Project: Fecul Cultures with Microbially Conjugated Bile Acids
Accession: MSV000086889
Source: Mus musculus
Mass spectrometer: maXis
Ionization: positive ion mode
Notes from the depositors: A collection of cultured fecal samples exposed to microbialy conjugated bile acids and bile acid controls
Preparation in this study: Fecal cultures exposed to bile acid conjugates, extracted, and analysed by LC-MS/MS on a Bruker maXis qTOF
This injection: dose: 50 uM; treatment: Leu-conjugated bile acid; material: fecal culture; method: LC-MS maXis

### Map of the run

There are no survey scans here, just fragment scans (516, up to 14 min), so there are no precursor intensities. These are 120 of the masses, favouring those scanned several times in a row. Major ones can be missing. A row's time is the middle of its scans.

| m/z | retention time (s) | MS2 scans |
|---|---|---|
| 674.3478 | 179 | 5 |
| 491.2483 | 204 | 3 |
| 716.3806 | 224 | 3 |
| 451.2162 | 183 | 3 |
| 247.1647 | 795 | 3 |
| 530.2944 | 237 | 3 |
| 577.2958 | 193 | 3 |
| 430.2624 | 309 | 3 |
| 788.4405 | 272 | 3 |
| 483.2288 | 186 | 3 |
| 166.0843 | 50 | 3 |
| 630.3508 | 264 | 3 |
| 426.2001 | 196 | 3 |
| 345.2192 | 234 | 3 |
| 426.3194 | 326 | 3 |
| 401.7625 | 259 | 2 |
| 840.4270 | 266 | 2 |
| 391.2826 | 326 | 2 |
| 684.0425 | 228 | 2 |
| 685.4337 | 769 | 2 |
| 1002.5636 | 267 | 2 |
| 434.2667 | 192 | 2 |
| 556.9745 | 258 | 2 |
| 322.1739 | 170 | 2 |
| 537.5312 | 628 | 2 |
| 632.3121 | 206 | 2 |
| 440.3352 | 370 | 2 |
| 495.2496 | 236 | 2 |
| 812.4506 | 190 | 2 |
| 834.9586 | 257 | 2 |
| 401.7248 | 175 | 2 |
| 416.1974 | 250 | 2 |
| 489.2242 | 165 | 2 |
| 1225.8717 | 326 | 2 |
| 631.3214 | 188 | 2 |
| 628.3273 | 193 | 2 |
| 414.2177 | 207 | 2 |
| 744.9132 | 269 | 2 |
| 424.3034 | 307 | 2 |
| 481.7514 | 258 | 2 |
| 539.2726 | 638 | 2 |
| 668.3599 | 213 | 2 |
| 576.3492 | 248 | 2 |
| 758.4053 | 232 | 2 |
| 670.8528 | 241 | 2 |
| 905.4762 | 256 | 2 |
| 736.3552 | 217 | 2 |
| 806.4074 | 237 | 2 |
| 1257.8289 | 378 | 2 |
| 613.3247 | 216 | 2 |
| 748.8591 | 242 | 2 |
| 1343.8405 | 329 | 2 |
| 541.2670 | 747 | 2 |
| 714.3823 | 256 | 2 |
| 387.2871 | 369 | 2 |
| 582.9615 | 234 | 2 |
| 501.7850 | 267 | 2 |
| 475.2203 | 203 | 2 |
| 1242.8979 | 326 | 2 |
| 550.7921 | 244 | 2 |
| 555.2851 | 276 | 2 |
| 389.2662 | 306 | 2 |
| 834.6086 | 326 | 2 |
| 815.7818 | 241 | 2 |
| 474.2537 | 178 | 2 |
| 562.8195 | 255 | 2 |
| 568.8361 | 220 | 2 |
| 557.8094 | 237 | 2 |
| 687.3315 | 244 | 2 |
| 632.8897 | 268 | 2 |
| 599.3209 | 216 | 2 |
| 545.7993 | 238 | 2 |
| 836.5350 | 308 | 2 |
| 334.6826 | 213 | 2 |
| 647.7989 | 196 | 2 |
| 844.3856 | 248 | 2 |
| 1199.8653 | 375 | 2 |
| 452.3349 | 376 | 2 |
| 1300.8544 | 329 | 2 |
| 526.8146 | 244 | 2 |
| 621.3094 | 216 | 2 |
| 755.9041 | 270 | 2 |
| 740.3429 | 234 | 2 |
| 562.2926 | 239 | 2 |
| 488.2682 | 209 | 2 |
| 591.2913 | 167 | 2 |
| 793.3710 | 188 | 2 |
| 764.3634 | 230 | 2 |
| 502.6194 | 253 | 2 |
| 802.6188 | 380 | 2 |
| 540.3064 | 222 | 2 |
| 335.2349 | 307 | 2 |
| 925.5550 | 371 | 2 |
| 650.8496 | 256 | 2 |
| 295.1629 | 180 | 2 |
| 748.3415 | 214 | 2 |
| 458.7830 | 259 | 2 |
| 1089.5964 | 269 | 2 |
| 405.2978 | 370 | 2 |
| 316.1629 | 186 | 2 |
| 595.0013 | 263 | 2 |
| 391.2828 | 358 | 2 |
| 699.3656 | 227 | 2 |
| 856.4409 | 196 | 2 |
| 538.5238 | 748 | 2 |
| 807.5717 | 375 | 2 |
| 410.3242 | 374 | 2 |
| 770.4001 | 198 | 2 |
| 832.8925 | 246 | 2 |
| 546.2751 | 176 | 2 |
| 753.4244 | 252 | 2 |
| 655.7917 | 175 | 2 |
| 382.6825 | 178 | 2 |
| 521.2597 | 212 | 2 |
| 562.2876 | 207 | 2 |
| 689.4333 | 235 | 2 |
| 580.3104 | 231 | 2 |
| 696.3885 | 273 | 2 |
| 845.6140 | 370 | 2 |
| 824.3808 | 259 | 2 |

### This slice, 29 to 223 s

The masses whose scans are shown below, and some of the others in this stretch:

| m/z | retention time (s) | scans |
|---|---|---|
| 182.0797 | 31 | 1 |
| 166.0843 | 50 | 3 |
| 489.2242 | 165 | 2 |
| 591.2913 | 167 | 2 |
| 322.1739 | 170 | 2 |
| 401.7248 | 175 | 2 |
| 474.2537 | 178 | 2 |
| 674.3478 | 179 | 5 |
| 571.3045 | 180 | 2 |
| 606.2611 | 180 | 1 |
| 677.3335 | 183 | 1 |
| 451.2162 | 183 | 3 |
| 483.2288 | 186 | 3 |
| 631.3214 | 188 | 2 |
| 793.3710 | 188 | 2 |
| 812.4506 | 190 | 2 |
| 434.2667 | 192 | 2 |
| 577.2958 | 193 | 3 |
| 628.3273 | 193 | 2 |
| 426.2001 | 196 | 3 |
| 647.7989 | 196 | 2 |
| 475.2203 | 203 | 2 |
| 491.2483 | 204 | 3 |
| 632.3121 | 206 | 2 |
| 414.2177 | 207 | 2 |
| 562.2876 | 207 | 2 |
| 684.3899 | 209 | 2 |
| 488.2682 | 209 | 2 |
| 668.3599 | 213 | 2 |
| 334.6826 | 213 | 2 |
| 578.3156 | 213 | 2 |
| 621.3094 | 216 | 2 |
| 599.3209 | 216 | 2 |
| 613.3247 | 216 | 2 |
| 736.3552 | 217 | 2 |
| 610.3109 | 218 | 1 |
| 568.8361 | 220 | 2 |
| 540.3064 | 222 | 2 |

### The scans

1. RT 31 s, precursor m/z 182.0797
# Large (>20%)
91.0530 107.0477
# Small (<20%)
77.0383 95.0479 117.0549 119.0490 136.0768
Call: Putatively Tyrosine (C9H11NO3, [M+H]+): NC(Cc1ccc(O)cc1)C(=O)O.
Peak assignments:
- m/z 77.0383 C6H5+ phenyl
- m/z 91.0530 C7H7+ benzyl/tropylium
- m/z 95.0479 C6H7O+ from *c1ccc(O)cc1
- m/z 107.0477 C7H7O+ hydroxybenzyl
- m/z 117.0549 C5H9O3+ loss of C4H3N
- m/z 119.0490 C8H7O+ loss of CH5NO2

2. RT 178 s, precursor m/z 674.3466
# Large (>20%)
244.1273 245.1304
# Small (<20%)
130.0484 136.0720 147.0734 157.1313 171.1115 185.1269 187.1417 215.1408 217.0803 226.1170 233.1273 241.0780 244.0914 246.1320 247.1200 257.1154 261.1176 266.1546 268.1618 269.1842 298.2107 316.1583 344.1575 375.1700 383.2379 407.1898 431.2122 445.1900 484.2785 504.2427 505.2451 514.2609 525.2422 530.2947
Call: Ion formula probably C32H48N7O9+.
Peak assignments:
- m/z 130.0484 C5H8NO3+
- m/z 157.1313 C8H17N2O+
- m/z 171.1115 C8H15N2O2+
- m/z 187.1417 C9H19N2O2+
- m/z 215.1408 C15H19O+
- m/z 226.1170 C10H16N3O3+
- m/z 233.1273 C13H17N2O2+
- m/z 247.1200 C17H15N2+
- m/z 261.1176 C9H17N4O5+
- m/z 269.1842 C14H25N2O3+
- m/z 484.2785 C27H38N3O5+
- m/z 530.2947 C27H40N5O6+
Chance of each structure for C32H47N7O9 [M+H]+:
- CC(N)C(=O)NC(C(=O)N1CCCC1C(=O)NC(Cc1ccc(O)cc1)C(=O)N1CCCC1C(=O)NC(CCC(N)=O)C(=O)O)C(C)C: 0.15
- none of these: 0.85

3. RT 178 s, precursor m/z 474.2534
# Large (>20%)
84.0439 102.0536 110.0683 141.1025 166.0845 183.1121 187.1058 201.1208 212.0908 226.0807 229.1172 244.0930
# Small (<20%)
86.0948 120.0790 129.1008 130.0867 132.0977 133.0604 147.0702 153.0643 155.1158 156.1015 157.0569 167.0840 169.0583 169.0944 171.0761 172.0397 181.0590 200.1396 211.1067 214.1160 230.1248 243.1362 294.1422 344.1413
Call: Composition C20H36N5O8+; not identified further.
Peak assignments:
- m/z 84.0439 C4H6NO+
- m/z 86.0948 C5H12N+
- m/z 102.0536 C4H8NO2+
- m/z 120.0790 C8H10N+
- m/z 129.1008 C6H13N2O+
- m/z 133.0604 C4H9N2O3+
- m/z 153.0643 C7H9N2O2+
- m/z 155.1158 C8H15N2O+
- m/z 156.1015 C8H14NO2+
- m/z 166.0845 C9H12NO2+
- m/z 167.0840 C13H11+
- m/z 169.0583 C7H9N2O3+
- m/z 171.0761 C7H11N2O3+
- m/z 181.0590 C8H9N2O3+
- m/z 183.1121 C9H15N2O2+
- m/z 187.1058 C8H15N2O3+
- m/z 201.1208 C9H17N2O3+
- m/z 211.1067 C10H15N2O3+
- m/z 214.1160 C9H16N3O3+
- m/z 226.0807 C9H12N3O4+
- m/z 229.1172 C10H17N2O4+
- m/z 243.1362 C16H19O2+
- m/z 294.1422 C14H20N3O4+
- m/z 344.1413 C14H22N3O7+

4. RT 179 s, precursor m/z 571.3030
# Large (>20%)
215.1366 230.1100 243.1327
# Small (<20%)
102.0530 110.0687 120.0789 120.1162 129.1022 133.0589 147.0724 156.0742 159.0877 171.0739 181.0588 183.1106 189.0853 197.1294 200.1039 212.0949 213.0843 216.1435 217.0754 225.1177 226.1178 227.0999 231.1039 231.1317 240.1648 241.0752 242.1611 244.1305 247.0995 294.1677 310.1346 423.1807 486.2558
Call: C25H43N6O9+; most likely C25H42N6O9 as [M+H]+. No structure assigned. Likely class: Polypeptides.
Peak assignments:
- m/z 120.0789 C8H10N+
- m/z 133.0589 C4H9N2O3+
- m/z 171.0739 C7H11N2O3+
- m/z 183.1106 C9H15N2O2+
- m/z 197.1294 C15H17+
- m/z 213.0843 C9H13N2O4+
- m/z 215.1366 C10H19N2O3+
- m/z 216.1435 C8H18N5O2+
- m/z 225.1177 C6H17N4O5+
- m/z 244.1305 C15H18NO2+
Chance of each structure for C25H42N6O9 [M+H]+:
- CCC(C)C(NC(=O)C(N)CCC(=O)O)C(=O)NC(C(=O)N1CCCC1C(=O)NC(CC(N)=O)C(=O)O)C(C)C: 0.49
- none of these: 0.51

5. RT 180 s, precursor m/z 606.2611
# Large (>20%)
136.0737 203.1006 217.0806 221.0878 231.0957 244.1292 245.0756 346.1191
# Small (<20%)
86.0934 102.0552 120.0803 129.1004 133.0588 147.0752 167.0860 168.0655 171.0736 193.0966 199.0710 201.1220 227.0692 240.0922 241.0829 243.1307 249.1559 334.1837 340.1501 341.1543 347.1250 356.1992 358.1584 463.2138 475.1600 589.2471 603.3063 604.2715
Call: C24H40N5O13+; most likely C24H39N5O13 as [M+H]+. No structure assigned. This scan alone may not settle the call.
Peak assignments:
- m/z 102.0552 C4H8NO2+
- m/z 120.0803 C8H10N+
- m/z 129.1004 C6H13N2O+
- m/z 133.0588 C4H9N2O3+
- m/z 136.0737 C8H10NO+
- m/z 147.0752 C5H11N2O3+
- m/z 168.0655 C8H10NO3+
- m/z 193.0966 C10H13N2O2+
- m/z 199.0710 C8H11N2O4+
- m/z 201.1220 C9H17N2O3+
- m/z 203.1006 C8H15N2O4+
- m/z 217.0806 C8H13N2O5+
- m/z 227.0692 C14H11O3+
- m/z 231.0957 C9H15N2O5+
- m/z 240.0922 C5H14N5O6+
- m/z 241.0829 C15H13O3+
- m/z 243.1307 C11H19N2O4+
- m/z 245.0756 C9H13N2O6+
- m/z 340.1501 C15H22N3O6+
- m/z 356.1992 C13H30N3O8+
- m/z 358.1584 C15H24N3O7+
- m/z 475.1600 C18H27N4O11+

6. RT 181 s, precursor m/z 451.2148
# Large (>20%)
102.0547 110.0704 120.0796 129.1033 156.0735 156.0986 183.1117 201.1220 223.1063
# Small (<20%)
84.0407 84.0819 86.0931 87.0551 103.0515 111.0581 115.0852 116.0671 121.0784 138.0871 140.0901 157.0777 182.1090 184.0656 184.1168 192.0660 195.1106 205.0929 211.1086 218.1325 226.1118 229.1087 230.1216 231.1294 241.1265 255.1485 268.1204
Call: C21H31N4O7+; most likely C21H30N4O7 as [M+H]+. No structure assigned.
Peak assignments:
- m/z 87.0551 C3H7N2O+
- m/z 102.0547 C4H8NO2+
- m/z 110.0704 C5H8N3+
- m/z 115.0852 C5H11N2O+
- m/z 120.0796 C8H10N+
- m/z 138.0871 C3H12N3O3+
- m/z 183.1117 C9H15N2O2+
- m/z 195.1106 C10H15N2O2+
- m/z 201.1220 C9H17N2O3+
- m/z 223.1063 C11H15N2O3+
- m/z 255.1485 C16H19N2O+
Chance of each structure for C21H30N4O7 [M+H]+:
- CC(C)C(NC(=O)C(N)CCC(=O)O)C(=O)NCC(=O)NC(Cc1ccccc1)C(=O)O (in silico): 0.14
- CC(C)C(NC(=O)C(N)CCC(=O)O)C(=O)NC(Cc1ccccc1)C(=O)NCC(=O)O (in silico): 0.08
- none of these: 0.78

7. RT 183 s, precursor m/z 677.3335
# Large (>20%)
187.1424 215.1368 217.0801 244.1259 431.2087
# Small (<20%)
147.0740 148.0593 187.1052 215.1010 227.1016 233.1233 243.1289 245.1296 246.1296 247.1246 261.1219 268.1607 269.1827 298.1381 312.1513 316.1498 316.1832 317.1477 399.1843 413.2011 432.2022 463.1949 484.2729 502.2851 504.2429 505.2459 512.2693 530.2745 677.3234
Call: C28H49N6O13+; most likely C28H48N6O13 as [M+H]+. No structure assigned.
Peak assignments:
- m/z 187.1052 C8H15N2O3+
- m/z 187.1424 C9H19N2O2+
- m/z 215.1368 C10H19N2O3+
- m/z 233.1233 C8H17N4O4+
- m/z 244.1259 C10H18N3O4+
- m/z 261.1219 C14H17N2O3+
- m/z 298.1381 C13H20N3O5+
- m/z 316.1832 C14H26N3O5+
- m/z 463.1949 C13H31N6O12+
- m/z 677.3234 C28H49N6O13+ (precursor)

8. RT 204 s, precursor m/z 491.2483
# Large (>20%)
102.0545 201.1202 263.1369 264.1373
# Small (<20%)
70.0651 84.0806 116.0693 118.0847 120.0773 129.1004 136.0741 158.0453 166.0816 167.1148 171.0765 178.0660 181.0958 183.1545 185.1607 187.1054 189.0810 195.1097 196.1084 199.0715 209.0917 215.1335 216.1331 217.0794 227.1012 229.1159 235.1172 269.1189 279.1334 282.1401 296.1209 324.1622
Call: C24H35N4O7+; most likely C24H34N4O7 as [M+H]+. No structure assigned.
Peak assignments:
- m/z 70.0651 C4H8N+
- m/z 84.0806 C5H10N+
- m/z 102.0545 C4H8NO2+
- m/z 116.0693 C5H10NO2+
- m/z 118.0847 C5H12NO2+
- m/z 129.1004 C6H13N2O+
- m/z 136.0741 C8H10NO+
- m/z 166.0816 C4H12N3O4+
- m/z 181.0958 C9H13N2O2+
- m/z 187.1054 C8H15N2O3+
- m/z 195.1097 C10H15N2O2+
- m/z 201.1202 C9H17N2O3+
- m/z 209.0917 C10H13N2O3+
- m/z 216.1331 C9H18N3O3+
- m/z 217.0794 C8H13N2O5+
- m/z 227.1012 C10H15N2O4+
- m/z 229.1159 C10H17N2O4+
- m/z 263.1369 C14H19N2O3+
- m/z 296.1209 C13H18N3O5+
Chance of each structure for C24H34N4O7 [M+H]+:
- CC(C)C(NC(=O)C(N)CCC(=O)O)C(=O)N1CCCC1C(=O)NC(Cc1ccccc1)C(=O)O (in silico): 0.11
- CCC(C)C(NC(=O)C(N)CC(=O)O)C(=O)N1CCCC1C(=O)NC(Cc1ccccc1)C(=O)O: 0.10
- none of these: 0.79

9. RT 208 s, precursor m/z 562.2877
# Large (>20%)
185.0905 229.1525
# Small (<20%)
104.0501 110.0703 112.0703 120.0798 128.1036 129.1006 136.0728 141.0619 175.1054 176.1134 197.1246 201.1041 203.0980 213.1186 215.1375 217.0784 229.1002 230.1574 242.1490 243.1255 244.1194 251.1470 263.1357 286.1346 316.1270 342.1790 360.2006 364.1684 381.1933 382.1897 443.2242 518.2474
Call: C24H44N5O8S+; most likely C24H43N5O8S as [M+H]+. No structure assigned. This scan alone may not settle the call.
Peak assignments:
- m/z 110.0703 C5H8N3+
- m/z 120.0798 C8H10N+
- m/z 129.1006 C6H13N2O+
- m/z 175.1054 C7H15N2O3+
- m/z 185.0905 C8H13N2O3+
- m/z 215.1375 C10H19N2O3+
- m/z 229.1525 C11H21N2O3+
- m/z 243.1255 C10H19N4OS+
- m/z 263.1357 C14H19N2O3+

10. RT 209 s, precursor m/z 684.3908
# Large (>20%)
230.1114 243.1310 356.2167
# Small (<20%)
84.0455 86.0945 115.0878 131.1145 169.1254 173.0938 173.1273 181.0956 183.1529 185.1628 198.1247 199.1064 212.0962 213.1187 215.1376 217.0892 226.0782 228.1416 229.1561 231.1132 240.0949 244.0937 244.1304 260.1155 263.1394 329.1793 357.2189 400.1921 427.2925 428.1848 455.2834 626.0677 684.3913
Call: C31H54N7O10+; most likely C31H53N7O10 as [M+H]+. No structure assigned.
Peak assignments:
- m/z 173.0938 C12H13O+
- m/z 185.1628 C10H21N2O+
- m/z 198.1247 C14H16N+
- m/z 199.1064 C9H15N2O3+
- m/z 213.1187 C5H17N4O5+
- m/z 215.1376 C10H19N2O3+
- m/z 228.1416 C9H18N5O2+
- m/z 427.2925 C26H39N2O3+
- m/z 684.3913 C31H54N7O10+ (precursor)

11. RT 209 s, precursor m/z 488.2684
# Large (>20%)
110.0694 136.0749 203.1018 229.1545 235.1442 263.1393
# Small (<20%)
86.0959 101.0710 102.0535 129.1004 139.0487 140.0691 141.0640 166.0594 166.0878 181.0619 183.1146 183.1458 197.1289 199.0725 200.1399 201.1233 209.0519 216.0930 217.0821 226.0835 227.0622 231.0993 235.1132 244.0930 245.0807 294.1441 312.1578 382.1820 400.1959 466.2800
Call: Small ions: 102.0535 C4H8NO2+, 101.0710 C4H9N2O+, 86.0959 C5H12N+. Formula: undetermined. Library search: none.

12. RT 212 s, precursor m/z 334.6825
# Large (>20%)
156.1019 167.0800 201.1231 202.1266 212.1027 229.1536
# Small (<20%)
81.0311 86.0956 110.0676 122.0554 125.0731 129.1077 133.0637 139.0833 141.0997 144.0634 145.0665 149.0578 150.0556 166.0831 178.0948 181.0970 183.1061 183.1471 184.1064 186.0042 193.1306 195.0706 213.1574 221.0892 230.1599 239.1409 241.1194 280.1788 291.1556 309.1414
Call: Small ions: 86.0956 C5H12N+. Formula: undetermined. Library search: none.

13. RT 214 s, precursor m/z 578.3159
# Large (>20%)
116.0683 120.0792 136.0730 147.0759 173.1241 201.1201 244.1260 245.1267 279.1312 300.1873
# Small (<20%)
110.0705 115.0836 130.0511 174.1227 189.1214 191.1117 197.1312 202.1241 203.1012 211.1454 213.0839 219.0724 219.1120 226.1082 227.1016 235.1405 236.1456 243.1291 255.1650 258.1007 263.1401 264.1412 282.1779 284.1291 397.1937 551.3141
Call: C28H44N5O8+; most likely C28H43N5O8 as [M+H]+. No structure assigned.
Peak assignments:
- m/z 110.0705 C5H8N3+
- m/z 120.0792 C8H10N+
- m/z 147.0759 C5H11N2O3+
- m/z 174.1227 C7H16N3O2+
- m/z 189.1214 C8H17N2O3+
- m/z 191.1117 C6H15N4O3+
- m/z 197.1312 C15H17+
- m/z 203.1012 C8H15N2O4+
- m/z 211.1454 C16H19+
- m/z 219.1120 C12H15N2O2+
- m/z 227.1016 C10H15N2O4+
- m/z 243.1291 C6H19N4O6+
- m/z 244.1260 C10H18N3O4+
- m/z 255.1650 C8H23N4O5+
- m/z 263.1401 C19H19O+
- m/z 279.1312 C14H19N2O4+
- m/z 282.1779 C14H24N3O3+
- m/z 397.1937 C19H29N2O7+

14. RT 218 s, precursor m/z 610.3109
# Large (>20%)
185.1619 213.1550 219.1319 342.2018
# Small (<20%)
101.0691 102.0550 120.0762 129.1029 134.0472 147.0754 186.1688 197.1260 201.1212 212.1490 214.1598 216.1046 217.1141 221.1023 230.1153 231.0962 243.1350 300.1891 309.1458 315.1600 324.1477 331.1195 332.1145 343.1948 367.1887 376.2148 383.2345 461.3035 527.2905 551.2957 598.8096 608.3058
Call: Small ions: 102.0550 C4H8NO2+, 101.0691 C4H9N2O+. Formula: undetermined. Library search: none.

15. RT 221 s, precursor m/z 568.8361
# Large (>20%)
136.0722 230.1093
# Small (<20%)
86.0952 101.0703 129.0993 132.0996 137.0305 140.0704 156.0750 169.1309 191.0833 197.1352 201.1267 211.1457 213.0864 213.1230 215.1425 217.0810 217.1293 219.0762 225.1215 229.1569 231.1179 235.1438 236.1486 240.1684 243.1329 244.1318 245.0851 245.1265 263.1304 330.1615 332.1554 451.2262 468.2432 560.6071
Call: Small ions: 140.0704 C7H10NO2+, 101.0703 C4H9N2O+, 86.0952 C5H12N+. Formula: undetermined. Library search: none.

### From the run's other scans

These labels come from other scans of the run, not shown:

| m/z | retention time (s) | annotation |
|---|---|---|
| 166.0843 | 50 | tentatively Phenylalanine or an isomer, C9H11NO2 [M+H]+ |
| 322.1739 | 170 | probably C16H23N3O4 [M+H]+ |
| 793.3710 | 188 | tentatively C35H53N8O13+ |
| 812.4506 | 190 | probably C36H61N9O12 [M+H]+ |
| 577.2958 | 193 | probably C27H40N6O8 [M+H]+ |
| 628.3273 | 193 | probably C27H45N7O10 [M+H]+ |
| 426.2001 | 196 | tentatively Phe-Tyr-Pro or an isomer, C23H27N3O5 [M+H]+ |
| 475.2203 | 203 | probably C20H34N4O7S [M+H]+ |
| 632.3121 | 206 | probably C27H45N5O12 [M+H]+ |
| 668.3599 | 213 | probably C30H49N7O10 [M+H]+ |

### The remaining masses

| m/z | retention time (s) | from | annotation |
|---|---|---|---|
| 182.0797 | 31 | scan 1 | putatively Tyrosine, C9H11NO3 [M+H]+ |
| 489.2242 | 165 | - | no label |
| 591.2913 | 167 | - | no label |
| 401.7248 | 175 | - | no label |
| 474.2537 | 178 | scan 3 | C20H36N5O8+ |
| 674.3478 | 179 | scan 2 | tentatively C32H48N7O9+ |
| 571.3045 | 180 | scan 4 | probably C25H42N6O9 [M+H]+ |
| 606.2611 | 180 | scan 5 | probably C24H39N5O13 [M+H]+ |
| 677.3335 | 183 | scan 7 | probably C28H48N6O13 [M+H]+ |
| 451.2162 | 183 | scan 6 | probably C21H30N4O7 [M+H]+ |
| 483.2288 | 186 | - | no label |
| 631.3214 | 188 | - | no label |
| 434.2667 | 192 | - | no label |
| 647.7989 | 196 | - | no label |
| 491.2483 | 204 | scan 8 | probably C24H34N4O7 [M+H]+ |
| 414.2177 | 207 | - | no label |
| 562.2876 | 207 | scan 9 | probably C24H43N5O8S [M+H]+ |
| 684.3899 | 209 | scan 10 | probably C31H53N7O10 [M+H]+ |
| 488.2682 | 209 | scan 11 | no label |
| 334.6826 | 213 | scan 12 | no label |
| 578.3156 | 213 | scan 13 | probably C28H43N5O8 [M+H]+ |
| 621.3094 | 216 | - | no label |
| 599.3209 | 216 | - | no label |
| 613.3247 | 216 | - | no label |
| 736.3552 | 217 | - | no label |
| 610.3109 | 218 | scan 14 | no label |
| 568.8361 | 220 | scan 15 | no label |
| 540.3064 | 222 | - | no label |